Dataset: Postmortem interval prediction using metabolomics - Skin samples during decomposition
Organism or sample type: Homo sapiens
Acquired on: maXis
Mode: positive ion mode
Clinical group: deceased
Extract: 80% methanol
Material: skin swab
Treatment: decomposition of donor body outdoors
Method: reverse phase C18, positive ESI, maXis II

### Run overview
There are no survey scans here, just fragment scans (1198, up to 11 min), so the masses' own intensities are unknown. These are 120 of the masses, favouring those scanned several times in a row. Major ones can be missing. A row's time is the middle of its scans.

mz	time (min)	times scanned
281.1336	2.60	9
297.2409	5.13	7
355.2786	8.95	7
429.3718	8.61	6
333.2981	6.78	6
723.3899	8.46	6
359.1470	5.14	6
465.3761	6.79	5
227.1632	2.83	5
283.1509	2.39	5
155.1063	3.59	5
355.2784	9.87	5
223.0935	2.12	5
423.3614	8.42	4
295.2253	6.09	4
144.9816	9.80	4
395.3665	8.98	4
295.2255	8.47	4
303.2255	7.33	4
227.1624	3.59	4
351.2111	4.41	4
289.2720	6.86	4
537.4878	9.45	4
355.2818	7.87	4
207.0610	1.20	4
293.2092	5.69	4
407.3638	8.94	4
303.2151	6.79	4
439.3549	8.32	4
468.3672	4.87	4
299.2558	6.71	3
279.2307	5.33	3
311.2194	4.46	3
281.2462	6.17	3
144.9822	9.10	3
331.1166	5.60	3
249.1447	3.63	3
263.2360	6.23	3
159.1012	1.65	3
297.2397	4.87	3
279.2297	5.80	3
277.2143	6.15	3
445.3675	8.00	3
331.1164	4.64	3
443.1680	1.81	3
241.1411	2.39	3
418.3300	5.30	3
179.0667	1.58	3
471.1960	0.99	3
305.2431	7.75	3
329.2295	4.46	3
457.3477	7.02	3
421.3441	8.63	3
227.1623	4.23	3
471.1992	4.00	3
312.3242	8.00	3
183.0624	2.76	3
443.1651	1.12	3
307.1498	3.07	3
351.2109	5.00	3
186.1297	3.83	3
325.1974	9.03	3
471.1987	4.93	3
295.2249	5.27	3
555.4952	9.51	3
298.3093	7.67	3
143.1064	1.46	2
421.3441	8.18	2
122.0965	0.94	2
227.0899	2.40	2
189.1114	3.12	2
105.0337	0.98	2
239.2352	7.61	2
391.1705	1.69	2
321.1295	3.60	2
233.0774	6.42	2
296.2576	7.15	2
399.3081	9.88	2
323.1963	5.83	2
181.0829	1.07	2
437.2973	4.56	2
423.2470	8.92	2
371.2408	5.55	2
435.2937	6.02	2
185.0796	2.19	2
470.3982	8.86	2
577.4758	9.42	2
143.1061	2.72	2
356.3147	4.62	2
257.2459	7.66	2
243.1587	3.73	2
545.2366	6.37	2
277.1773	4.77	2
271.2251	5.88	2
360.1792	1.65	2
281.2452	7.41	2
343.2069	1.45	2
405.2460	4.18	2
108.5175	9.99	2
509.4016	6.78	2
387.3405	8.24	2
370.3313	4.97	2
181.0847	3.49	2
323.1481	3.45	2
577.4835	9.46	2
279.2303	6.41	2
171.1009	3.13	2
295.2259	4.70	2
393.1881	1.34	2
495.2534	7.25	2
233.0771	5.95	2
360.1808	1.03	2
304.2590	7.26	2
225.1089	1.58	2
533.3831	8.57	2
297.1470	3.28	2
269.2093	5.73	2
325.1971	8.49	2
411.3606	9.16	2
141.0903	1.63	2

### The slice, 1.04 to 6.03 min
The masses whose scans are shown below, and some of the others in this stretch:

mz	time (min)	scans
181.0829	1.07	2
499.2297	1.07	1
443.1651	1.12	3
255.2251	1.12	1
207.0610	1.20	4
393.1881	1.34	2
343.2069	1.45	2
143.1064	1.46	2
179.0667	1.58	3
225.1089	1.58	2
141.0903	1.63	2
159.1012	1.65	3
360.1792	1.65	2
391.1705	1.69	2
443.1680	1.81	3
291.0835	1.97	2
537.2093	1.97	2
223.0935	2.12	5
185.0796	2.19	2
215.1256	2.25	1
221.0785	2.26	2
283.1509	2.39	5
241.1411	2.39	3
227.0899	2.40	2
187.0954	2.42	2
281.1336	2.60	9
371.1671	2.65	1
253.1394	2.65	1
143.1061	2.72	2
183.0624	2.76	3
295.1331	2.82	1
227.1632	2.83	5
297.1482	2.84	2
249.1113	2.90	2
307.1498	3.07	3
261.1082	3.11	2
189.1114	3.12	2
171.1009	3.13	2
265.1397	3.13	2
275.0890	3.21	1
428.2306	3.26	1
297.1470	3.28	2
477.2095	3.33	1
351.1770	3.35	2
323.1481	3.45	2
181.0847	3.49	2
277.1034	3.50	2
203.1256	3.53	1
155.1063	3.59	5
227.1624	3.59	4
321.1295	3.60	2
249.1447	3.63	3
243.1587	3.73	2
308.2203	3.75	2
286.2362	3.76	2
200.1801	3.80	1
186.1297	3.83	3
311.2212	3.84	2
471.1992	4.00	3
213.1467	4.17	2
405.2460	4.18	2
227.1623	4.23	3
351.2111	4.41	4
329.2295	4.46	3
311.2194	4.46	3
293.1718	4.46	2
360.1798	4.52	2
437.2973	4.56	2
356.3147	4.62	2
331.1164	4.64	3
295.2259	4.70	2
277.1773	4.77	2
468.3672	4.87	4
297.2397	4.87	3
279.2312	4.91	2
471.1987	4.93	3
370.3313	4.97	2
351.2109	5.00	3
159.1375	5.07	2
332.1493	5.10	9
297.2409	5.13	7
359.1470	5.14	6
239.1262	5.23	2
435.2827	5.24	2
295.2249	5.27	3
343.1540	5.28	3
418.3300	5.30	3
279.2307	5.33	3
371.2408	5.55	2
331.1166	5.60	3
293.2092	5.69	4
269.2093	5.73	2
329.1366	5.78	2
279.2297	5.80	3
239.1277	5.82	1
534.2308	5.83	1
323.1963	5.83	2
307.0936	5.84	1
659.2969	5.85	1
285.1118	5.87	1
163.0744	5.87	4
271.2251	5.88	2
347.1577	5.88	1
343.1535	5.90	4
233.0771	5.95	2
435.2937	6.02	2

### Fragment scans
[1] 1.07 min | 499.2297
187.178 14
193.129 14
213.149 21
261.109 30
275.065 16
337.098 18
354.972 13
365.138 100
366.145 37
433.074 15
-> Ion C26H36NaO8+, likely [2M+Na]+ of C13H18O4; structure open. This ion alone may not settle the call.
Peak assignments: m/z 365.138 C20H22NaO5+ | m/z 261.109 C13H18NaO4+ | m/z 213.149 C12H21O3+

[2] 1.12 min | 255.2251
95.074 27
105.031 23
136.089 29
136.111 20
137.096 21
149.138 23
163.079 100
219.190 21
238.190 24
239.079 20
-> Unknown.

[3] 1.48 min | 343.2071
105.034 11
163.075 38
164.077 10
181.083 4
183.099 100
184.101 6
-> The ion is C16H32NaO6+.
Peak assignments: m/z 183.099 C8H16NaO3+ | m/z 105.034 C7H5O+

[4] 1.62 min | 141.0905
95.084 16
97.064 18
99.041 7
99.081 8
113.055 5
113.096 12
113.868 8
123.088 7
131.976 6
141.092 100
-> The ion is C8H13O2+.
Peak assignments: m/z 141.092 C8H13O2+ precursor | m/z 113.096 C7H13O+ loss of CO | m/z 99.081 C6H11O+ loss of C2H2O | m/z 97.064 C6H9O+ loss of C2H4O | m/z 95.084 C7H11+ loss of CH2O2
Ranked candidates for C8H12O2 [M+H]+: 0.10 3,5,5-Trimethyl-1,2-cyclopentanedione, CC1CC(C)(C)C(=O)C1=O | 0.08 3-Isopropyl-1,2-cyclopentanedione, CC(C)C1CCC(=O)C1=O | 0.04 3-oxooct-7-enal, C=CCCCC(=O)CC=O | 0.04 3-ethylidenehexane-2,5-dione, CC=C(CC(C)=O)C(C)=O | 0.74 other

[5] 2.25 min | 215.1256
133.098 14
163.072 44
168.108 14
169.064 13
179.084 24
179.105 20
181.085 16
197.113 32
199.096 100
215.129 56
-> Tentative composition C11H19O4+. The call may need more than this one scan.

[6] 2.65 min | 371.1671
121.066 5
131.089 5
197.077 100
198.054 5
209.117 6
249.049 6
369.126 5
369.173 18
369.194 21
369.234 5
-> The ion is C16H28NaO8+. This ion alone may not settle the call.
Peak assignments: m/z 197.077 C8H14NaO4+ | m/z 121.066 C8H9O+

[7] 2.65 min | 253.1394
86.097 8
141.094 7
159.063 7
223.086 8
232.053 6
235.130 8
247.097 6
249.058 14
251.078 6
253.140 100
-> Mass differences fit H2O to 235.130. Fragments with one fitting formula: 86.097 C5H12N+. Commonly read as 86.097 (leucine or isoleucine immonium), though other structures fit.

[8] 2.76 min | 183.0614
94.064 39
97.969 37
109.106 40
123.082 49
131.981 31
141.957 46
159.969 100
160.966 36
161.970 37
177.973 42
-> Fragments with one fitting formula: 123.082 C8H11O+.

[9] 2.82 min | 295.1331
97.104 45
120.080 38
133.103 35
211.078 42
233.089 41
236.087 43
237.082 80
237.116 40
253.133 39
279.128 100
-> No confident match or formula.

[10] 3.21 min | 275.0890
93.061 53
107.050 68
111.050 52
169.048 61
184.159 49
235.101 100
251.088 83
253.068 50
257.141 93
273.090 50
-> Tentative composition C15H15O5+. This scan alone may not settle the call. Some main peaks are unassigned, so the spectrum may be mixed.

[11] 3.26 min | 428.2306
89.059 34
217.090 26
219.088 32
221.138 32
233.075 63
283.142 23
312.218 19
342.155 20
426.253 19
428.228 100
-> Fragments with one fitting formula: 89.059 C4H9O2+. Commonly read as 89.059 (polyethylene glycol unit), though other structures fit.

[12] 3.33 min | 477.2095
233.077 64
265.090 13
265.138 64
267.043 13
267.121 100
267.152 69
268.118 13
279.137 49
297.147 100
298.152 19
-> Ion C25H33O9+, likely [M+H]+ of C25H32O9; structure open.
Peak assignments: m/z 297.147 C19H21O3+ | m/z 279.137 C19H19O2+ | m/z 267.121 C14H19O5+ | m/z 265.090 C10H17O8+

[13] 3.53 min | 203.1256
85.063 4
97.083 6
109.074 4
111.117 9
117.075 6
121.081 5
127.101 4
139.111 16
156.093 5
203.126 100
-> The ion is C10H19O4+. This scan alone may not settle the call.

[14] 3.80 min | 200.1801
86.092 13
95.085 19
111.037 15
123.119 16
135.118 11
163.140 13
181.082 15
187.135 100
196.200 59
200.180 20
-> Unassigned.

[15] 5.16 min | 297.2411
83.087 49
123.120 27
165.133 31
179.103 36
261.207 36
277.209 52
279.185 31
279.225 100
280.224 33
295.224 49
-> Tentative composition C18H33O3+. Some main peaks are unassigned, so the spectrum may be mixed.

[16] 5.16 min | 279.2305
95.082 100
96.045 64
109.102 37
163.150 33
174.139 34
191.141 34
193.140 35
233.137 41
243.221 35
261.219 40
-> Mass differences fit H2O to 261.219. Fragments with one fitting formula: 163.150 C12H19+, 109.102 C8H13+.

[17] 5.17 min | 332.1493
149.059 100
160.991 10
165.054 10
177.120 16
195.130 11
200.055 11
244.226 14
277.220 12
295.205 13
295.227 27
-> Tentative composition C18H22NO5+.

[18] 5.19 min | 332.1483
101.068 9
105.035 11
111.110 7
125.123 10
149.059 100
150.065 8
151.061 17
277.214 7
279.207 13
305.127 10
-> The ion is C18H22NO5+. This scan alone may not settle the call.
Peak assignments: m/z 149.059 C9H9O2+ | m/z 105.035 C7H5O+

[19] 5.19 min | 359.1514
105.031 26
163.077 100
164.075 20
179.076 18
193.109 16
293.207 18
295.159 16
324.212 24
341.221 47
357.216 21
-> Tentative composition C20H23O6+. This scan alone may not settle the call. Some main peaks are unassigned, so the spectrum may be mixed.

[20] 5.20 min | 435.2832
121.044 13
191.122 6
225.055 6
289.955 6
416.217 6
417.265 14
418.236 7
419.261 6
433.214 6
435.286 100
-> Unassigned.

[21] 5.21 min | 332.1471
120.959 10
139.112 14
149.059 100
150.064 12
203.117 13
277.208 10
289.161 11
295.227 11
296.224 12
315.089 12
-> The ion is C18H22NO5+. This scan alone may not settle the call.
Peak assignments: m/z 149.059 C9H9O2+ | m/z 139.112 C9H15O+

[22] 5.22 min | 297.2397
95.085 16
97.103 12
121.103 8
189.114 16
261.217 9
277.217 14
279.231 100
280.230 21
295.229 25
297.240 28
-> Tentative composition C18H33O3+.
Peak assignments: m/z 297.240 C18H33O3+ precursor | m/z 279.231 C18H31O2+ loss of H2O | m/z 97.103 C7H13+ | m/z 95.085 C7H11+

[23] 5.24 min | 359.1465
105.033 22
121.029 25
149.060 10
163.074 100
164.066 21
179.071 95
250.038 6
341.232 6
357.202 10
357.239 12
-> Ion C20H23O6+, likely [M+H]+ of C20H22O6; structure open.
Peak assignments: m/z 179.071 C10H11O3+ | m/z 163.074 C10H11O2+ | m/z 149.060 C9H9O2+ | m/z 121.029 C7H5O2+ | m/z 105.033 C7H5O+

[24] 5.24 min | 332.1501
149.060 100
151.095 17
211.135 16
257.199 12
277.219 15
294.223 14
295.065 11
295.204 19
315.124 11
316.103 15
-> The ion is C18H22NO5+. This scan alone may not settle the call.
Peak assignments: m/z 315.124 C18H19O5+ loss of NH3 | m/z 211.135 C12H19O3+ | m/z 151.095 C6H15O4+ | m/z 149.060 C9H9O2+

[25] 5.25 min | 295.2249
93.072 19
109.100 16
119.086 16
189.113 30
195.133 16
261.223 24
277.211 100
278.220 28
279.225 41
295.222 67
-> Fragments with one fitting formula: 119.086 C9H11+, 93.072 C7H9+.

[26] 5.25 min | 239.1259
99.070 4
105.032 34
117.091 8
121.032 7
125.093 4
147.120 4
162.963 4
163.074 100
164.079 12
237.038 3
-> Ion C13H19O4+, likely [M+H]+ of C13H18O4; structure open. Class: Benzene and substituted derivatives. This scan alone may not settle the call.
Peak assignments: m/z 163.074 C10H11O2+ loss of C3H8O2 | m/z 117.091 C6H13O2+ | m/z 105.032 C7H5O+
Ranked candidates for C13H18O4 [M+H]+: 0.17 1-(2-hydroxypropoxy)propan-2-yl benzoate, CC(O)COCC(C)OC(=O)c1ccccc1 | 0.08 1-(1-hydroxypropan-2-yloxy)propan-2-yl benzoate, CC(CO)OCC(C)OC(=O)c1ccccc1 | 0.08 2-(2-hydroxypropoxy)propyl benzoate, CC(O)COC(C)COC(=O)c1ccccc1 | 0.05 3-(3-hydroxypropoxy)propyl benzoate, O=C(OCCCOCCCO)c1ccccc1 | 0.04 2-(1-hydroxypropan-2-yloxy)propyl benzoate, CC(CO)OC(C)COC(=O)c1ccccc1 | 0.58 other

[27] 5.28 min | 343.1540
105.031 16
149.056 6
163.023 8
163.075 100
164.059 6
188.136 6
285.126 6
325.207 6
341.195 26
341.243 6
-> Likely Di(propylene glycol) dibenzoate, CC(COCC(C)OC(=O)c1ccccc1)OC(=O)c1ccccc1 or a close isomer (C20H22O5, [M+H]+).
Peak assignments: m/z 163.075 C10H11O2+
Ranked candidates for C20H22O5 [M+H]+: 0.43 Di(propylene glycol) dibenzoate, CC(COCC(C)OC(=O)c1ccccc1)OC(=O)c1ccccc1 | 0.57 other

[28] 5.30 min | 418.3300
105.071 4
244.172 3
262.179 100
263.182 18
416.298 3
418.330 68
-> Tentative composition C26H44NO3+.
Peak assignments: m/z 418.330 C26H44NO3+ precursor | m/z 262.179 C16H24NO2+

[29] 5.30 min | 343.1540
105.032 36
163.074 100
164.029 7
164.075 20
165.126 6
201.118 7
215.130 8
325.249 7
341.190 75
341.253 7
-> [M+H]+ of C20H22O5; best candidate, uncertain: Di(propylene glycol) dibenzoate, CC(COCC(C)OC(=O)c1ccccc1)OC(=O)c1ccccc1. Class: Benzene and substituted derivatives.
Peak assignments: m/z 165.126 C11H17O+ | m/z 163.074 C10H11O2+ | m/z 105.032 C7H5O+
Ranked candidates for C20H22O5 [M+H]+: 0.59 Di(propylene glycol) dibenzoate, CC(COCC(C)OC(=O)c1ccccc1)OC(=O)c1ccccc1 | 0.07 2-(2-benzoyloxypropoxy)propyl benzoate, CC(COC(=O)c1ccccc1)OCC(C)OC(=O)c1ccccc1 | 0.06 3-(3-benzoyloxypropoxy)propyl benzoate, O=C(OCCCOCCCOC(=O)c1ccccc1)c1ccccc1 | 0.28 other

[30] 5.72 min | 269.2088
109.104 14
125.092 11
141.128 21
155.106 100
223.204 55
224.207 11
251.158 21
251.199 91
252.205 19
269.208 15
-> The ion is C16H29O3+. This scan alone may not settle the call.
Peak assignments: m/z 269.208 C16H29O3+ precursor | m/z 251.199 C16H27O2+ loss of H2O | m/z 223.204 C15H27O+ loss of CH2O2 | m/z 155.106 C9H15O2+ | m/z 141.128 C9H17O+
Ranked candidates for C16H28O3 [M+H]+: 0.11 NP45, CC1(C)CCCC2(C)C1CCC(C)(O)C2CC(=O)O | 0.89 other

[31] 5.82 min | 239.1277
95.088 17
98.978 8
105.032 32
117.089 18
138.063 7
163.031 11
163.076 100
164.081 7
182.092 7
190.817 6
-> Ion C13H19O4+, likely [M+H]+ of C13H18O4; structure open. This scan alone may not settle the call.
Peak assignments: m/z 163.076 C10H11O2+ loss of C3H8O2 | m/z 105.032 C7H5O+

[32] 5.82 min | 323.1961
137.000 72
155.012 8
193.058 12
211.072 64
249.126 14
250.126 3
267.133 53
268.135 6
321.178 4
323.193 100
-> Ranked ion formulas (unconfirmed): C15H32O5P+, score 0.24. Mass differences fit C4H8 to 267.133.

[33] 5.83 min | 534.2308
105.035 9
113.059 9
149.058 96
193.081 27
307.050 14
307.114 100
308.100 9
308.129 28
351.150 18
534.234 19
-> The ion is C27H36NO10+. This scan alone may not settle the call. Some main peaks are unassigned, so the spectrum may be mixed.

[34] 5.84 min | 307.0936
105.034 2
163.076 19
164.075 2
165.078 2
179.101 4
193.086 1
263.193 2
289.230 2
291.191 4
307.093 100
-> Tentative composition C17H16NaO4+.
Peak assignments: m/z 307.093 C17H16NaO4+ precursor | m/z 193.086 C11H13O3+ | m/z 163.076 C10H11O2+ | m/z 105.034 C7H5O+
Ranked candidates for C17H16O4 [M+Na]+: 0.31 CC(COC(=O)c1ccccc1)OC(=O)c1ccccc1 | 0.08 3-benzoyloxypropyl benzoate, O=C(OCCCOC(=O)c1ccccc1)c1ccccc1 | 0.61 other

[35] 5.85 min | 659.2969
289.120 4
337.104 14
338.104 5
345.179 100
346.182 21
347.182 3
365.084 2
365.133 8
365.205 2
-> Ranked ion formulas (unconfirmed): C35H48O10P+, score 0.12.

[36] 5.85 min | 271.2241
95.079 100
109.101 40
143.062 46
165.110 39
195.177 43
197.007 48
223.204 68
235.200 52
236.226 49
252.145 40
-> Tentative composition C16H31O3+. This scan alone may not settle the call.

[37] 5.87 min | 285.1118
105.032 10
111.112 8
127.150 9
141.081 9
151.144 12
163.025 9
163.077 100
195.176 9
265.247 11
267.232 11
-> Ion C17H17O4+, likely [M+H]+ of C17H16O4; structure open. Some main peaks are unassigned, so the spectrum may be mixed.

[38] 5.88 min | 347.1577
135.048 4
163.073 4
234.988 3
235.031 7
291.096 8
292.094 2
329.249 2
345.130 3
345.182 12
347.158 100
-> Tentative composition C14H29NaO6P+. This ion alone may not settle the call.

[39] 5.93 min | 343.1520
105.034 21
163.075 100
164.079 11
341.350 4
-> [M+H]+ of C20H22O5; best candidate, uncertain: Di(propylene glycol) dibenzoate, CC(COCC(C)OC(=O)c1ccccc1)OC(=O)c1ccccc1.
Peak assignments: m/z 163.075 C10H11O2+ | m/z 105.034 C7H5O+
Ranked candidates for C20H22O5 [M+H]+: 0.61 Di(propylene glycol) dibenzoate, CC(COCC(C)OC(=O)c1ccccc1)OC(=O)c1ccccc1 | 0.11 2-(2-benzoyloxypropoxy)propyl benzoate, CC(COC(=O)c1ccccc1)OCC(C)OC(=O)c1ccccc1 | 0.10 3-(3-benzoyloxypropoxy)propyl benzoate, O=C(OCCCOCCCOC(=O)c1ccccc1)c1ccccc1 | 0.09 2-(1-benzoyloxypropan-2-yloxy)propyl benzoate, CC(COC(=O)c1ccccc1)OC(C)COC(=O)c1ccccc1 | 0.09 other

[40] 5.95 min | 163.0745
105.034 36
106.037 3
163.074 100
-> The ion is C10H11O2+. May be an in-source fragment.
Peak assignments: m/z 163.074 C10H11O2+ precursor | m/z 105.034 C7H5O+ loss of C3H6O

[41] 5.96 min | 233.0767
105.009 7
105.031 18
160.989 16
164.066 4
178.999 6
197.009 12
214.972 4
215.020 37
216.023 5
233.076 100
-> Tentative composition C11H14NaO4+. This ion alone may not settle the call.

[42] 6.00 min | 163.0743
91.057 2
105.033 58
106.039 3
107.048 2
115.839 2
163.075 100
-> The ion is C10H11O2+. This scan alone may not settle the call.
Peak assignments: m/z 163.075 C10H11O2+ precursor | m/z 105.033 C7H5O+ loss of C3H6O
Ranked candidates: 0.34 Allyl benzoate, C=CCOC(=O)c1ccccc1 as [M+H]+ | 0.10 Benzoylacetone, CC(=O)CC(=O)c1ccccc1 as [M+H]+ | 0.05 3-hydroxypropyl benzoate, O=C(OCCCO)c1ccccc1 as [M+H-H2O]+ | 0.51 other

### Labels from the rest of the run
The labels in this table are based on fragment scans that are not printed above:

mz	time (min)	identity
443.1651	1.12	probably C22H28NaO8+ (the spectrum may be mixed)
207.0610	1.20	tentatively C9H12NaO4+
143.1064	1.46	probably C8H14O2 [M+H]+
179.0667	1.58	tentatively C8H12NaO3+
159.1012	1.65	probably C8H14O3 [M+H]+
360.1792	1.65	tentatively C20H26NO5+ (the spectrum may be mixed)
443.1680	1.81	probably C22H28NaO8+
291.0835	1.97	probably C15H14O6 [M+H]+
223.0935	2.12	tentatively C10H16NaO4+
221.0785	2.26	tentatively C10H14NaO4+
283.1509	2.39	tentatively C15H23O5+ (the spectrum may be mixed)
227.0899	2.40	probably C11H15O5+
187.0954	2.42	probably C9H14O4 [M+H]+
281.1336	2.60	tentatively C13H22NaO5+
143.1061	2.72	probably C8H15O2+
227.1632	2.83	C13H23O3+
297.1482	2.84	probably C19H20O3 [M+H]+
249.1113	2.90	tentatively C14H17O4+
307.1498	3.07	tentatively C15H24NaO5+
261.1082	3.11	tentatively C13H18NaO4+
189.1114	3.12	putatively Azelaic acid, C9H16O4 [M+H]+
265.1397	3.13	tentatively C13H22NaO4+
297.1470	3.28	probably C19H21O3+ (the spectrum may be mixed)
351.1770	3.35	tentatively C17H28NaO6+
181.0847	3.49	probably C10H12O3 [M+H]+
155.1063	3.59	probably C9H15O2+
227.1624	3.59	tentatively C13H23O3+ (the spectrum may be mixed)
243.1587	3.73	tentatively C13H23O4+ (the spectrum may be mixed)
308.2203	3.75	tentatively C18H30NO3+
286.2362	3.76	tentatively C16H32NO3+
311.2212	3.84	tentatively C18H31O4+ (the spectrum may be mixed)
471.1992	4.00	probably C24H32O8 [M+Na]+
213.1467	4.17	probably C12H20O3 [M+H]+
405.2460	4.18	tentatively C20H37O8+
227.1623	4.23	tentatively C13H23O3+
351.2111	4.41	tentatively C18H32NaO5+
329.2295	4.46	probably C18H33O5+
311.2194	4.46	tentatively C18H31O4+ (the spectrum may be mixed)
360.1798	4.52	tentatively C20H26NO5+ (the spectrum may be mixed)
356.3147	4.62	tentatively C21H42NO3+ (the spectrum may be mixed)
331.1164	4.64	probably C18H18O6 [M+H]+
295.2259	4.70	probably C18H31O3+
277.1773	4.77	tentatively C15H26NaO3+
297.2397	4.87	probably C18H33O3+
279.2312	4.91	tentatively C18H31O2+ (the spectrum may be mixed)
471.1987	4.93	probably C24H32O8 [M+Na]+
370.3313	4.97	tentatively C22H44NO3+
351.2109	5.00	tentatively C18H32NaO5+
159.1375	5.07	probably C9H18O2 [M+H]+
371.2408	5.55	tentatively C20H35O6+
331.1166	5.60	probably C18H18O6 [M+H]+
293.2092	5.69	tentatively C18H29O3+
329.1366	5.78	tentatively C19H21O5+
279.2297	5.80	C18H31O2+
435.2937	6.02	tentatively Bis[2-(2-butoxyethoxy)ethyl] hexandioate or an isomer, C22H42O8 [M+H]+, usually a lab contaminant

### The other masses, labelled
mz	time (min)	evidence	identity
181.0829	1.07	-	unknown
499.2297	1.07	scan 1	probably C13H18O4 [2M+Na]+
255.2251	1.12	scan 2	unknown
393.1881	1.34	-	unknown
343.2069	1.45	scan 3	C16H32NaO6+
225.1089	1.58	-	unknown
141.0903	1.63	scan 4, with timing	probably [M+H-H2O]+ of the molecule that gives 159.1012 (C8H14O3)
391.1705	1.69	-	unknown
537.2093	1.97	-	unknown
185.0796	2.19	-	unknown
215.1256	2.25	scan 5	tentatively C11H19O4+
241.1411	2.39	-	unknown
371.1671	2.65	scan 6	probably C16H28NaO8+
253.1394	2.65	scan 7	unknown
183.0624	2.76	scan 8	unknown
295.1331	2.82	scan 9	unknown
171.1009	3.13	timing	probably [M+H-H2O]+ of the molecule that gives 189.1114 (putatively Azelaic acid)
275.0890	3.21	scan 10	tentatively C15H15O5+ (the spectrum may be mixed)
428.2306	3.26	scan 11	unknown
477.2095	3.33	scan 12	probably C25H32O9 [M+H]+
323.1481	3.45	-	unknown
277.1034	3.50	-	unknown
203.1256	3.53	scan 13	probably C10H19O4+
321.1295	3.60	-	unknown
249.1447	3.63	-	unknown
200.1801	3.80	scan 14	unknown
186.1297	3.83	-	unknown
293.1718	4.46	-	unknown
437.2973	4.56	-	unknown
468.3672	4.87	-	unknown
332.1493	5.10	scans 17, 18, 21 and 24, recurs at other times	tentatively C18H22NO5+ (perhaps background, or a peak's tail)
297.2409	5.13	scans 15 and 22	tentatively C18H33O3+ (the spectrum may be mixed)
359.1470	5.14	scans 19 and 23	probably C20H22O6 [M+H]+
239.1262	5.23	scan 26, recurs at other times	probably C13H18O4 [M+H]+ (perhaps background, or a peak's tail)
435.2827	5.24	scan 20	unknown
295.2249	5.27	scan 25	unknown
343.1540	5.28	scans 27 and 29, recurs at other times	likely Di(propylene glycol) dibenzoate or an isomer, C20H22O5 [M+H]+, usually a lab contaminant (perhaps background, or a peak's tail)
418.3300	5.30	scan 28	tentatively C26H44NO3+
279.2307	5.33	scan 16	unknown
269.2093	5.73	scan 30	probably C16H29O3+
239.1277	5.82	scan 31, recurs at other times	probably C13H18O4 [M+H]+ (perhaps background, or a peak's tail)
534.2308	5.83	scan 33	probably C27H36NO10+ (the spectrum may be mixed)
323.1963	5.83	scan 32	unknown
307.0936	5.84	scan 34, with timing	probably [M+Na]+ of the molecule that gives 285.1118 (C17H16O4)
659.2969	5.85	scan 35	unknown
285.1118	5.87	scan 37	probably C17H16O4 [M+H]+ (the spectrum may be mixed)
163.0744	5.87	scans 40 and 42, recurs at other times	C10H11O2+ (perhaps background, or a peak's tail)
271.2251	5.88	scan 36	tentatively C16H31O3+
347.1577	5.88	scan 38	tentatively C14H29NaO6P+
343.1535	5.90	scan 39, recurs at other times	tentatively Di(propylene glycol) dibenzoate, C20H22O5 [M+H]+, usually a lab contaminant (perhaps background, or a peak's tail)
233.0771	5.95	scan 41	tentatively C11H14NaO4+

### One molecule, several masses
- At 1.65 min, 2 masses probably come from one molecule, C8H14O3: 159.1012 [M+H]+ and 141.0903 [M+H-H2O]+.
- At 3.12 min, 2 masses probably come from one molecule, putatively Azelaic acid (C9H16O4): 189.1114 [M+H]+ and 171.1009 [M+H-H2O]+.
- At 5.87 min, 2 masses probably come from one molecule, C17H16O4: 285.1118 [M+H]+ and 307.0936 [M+Na]+.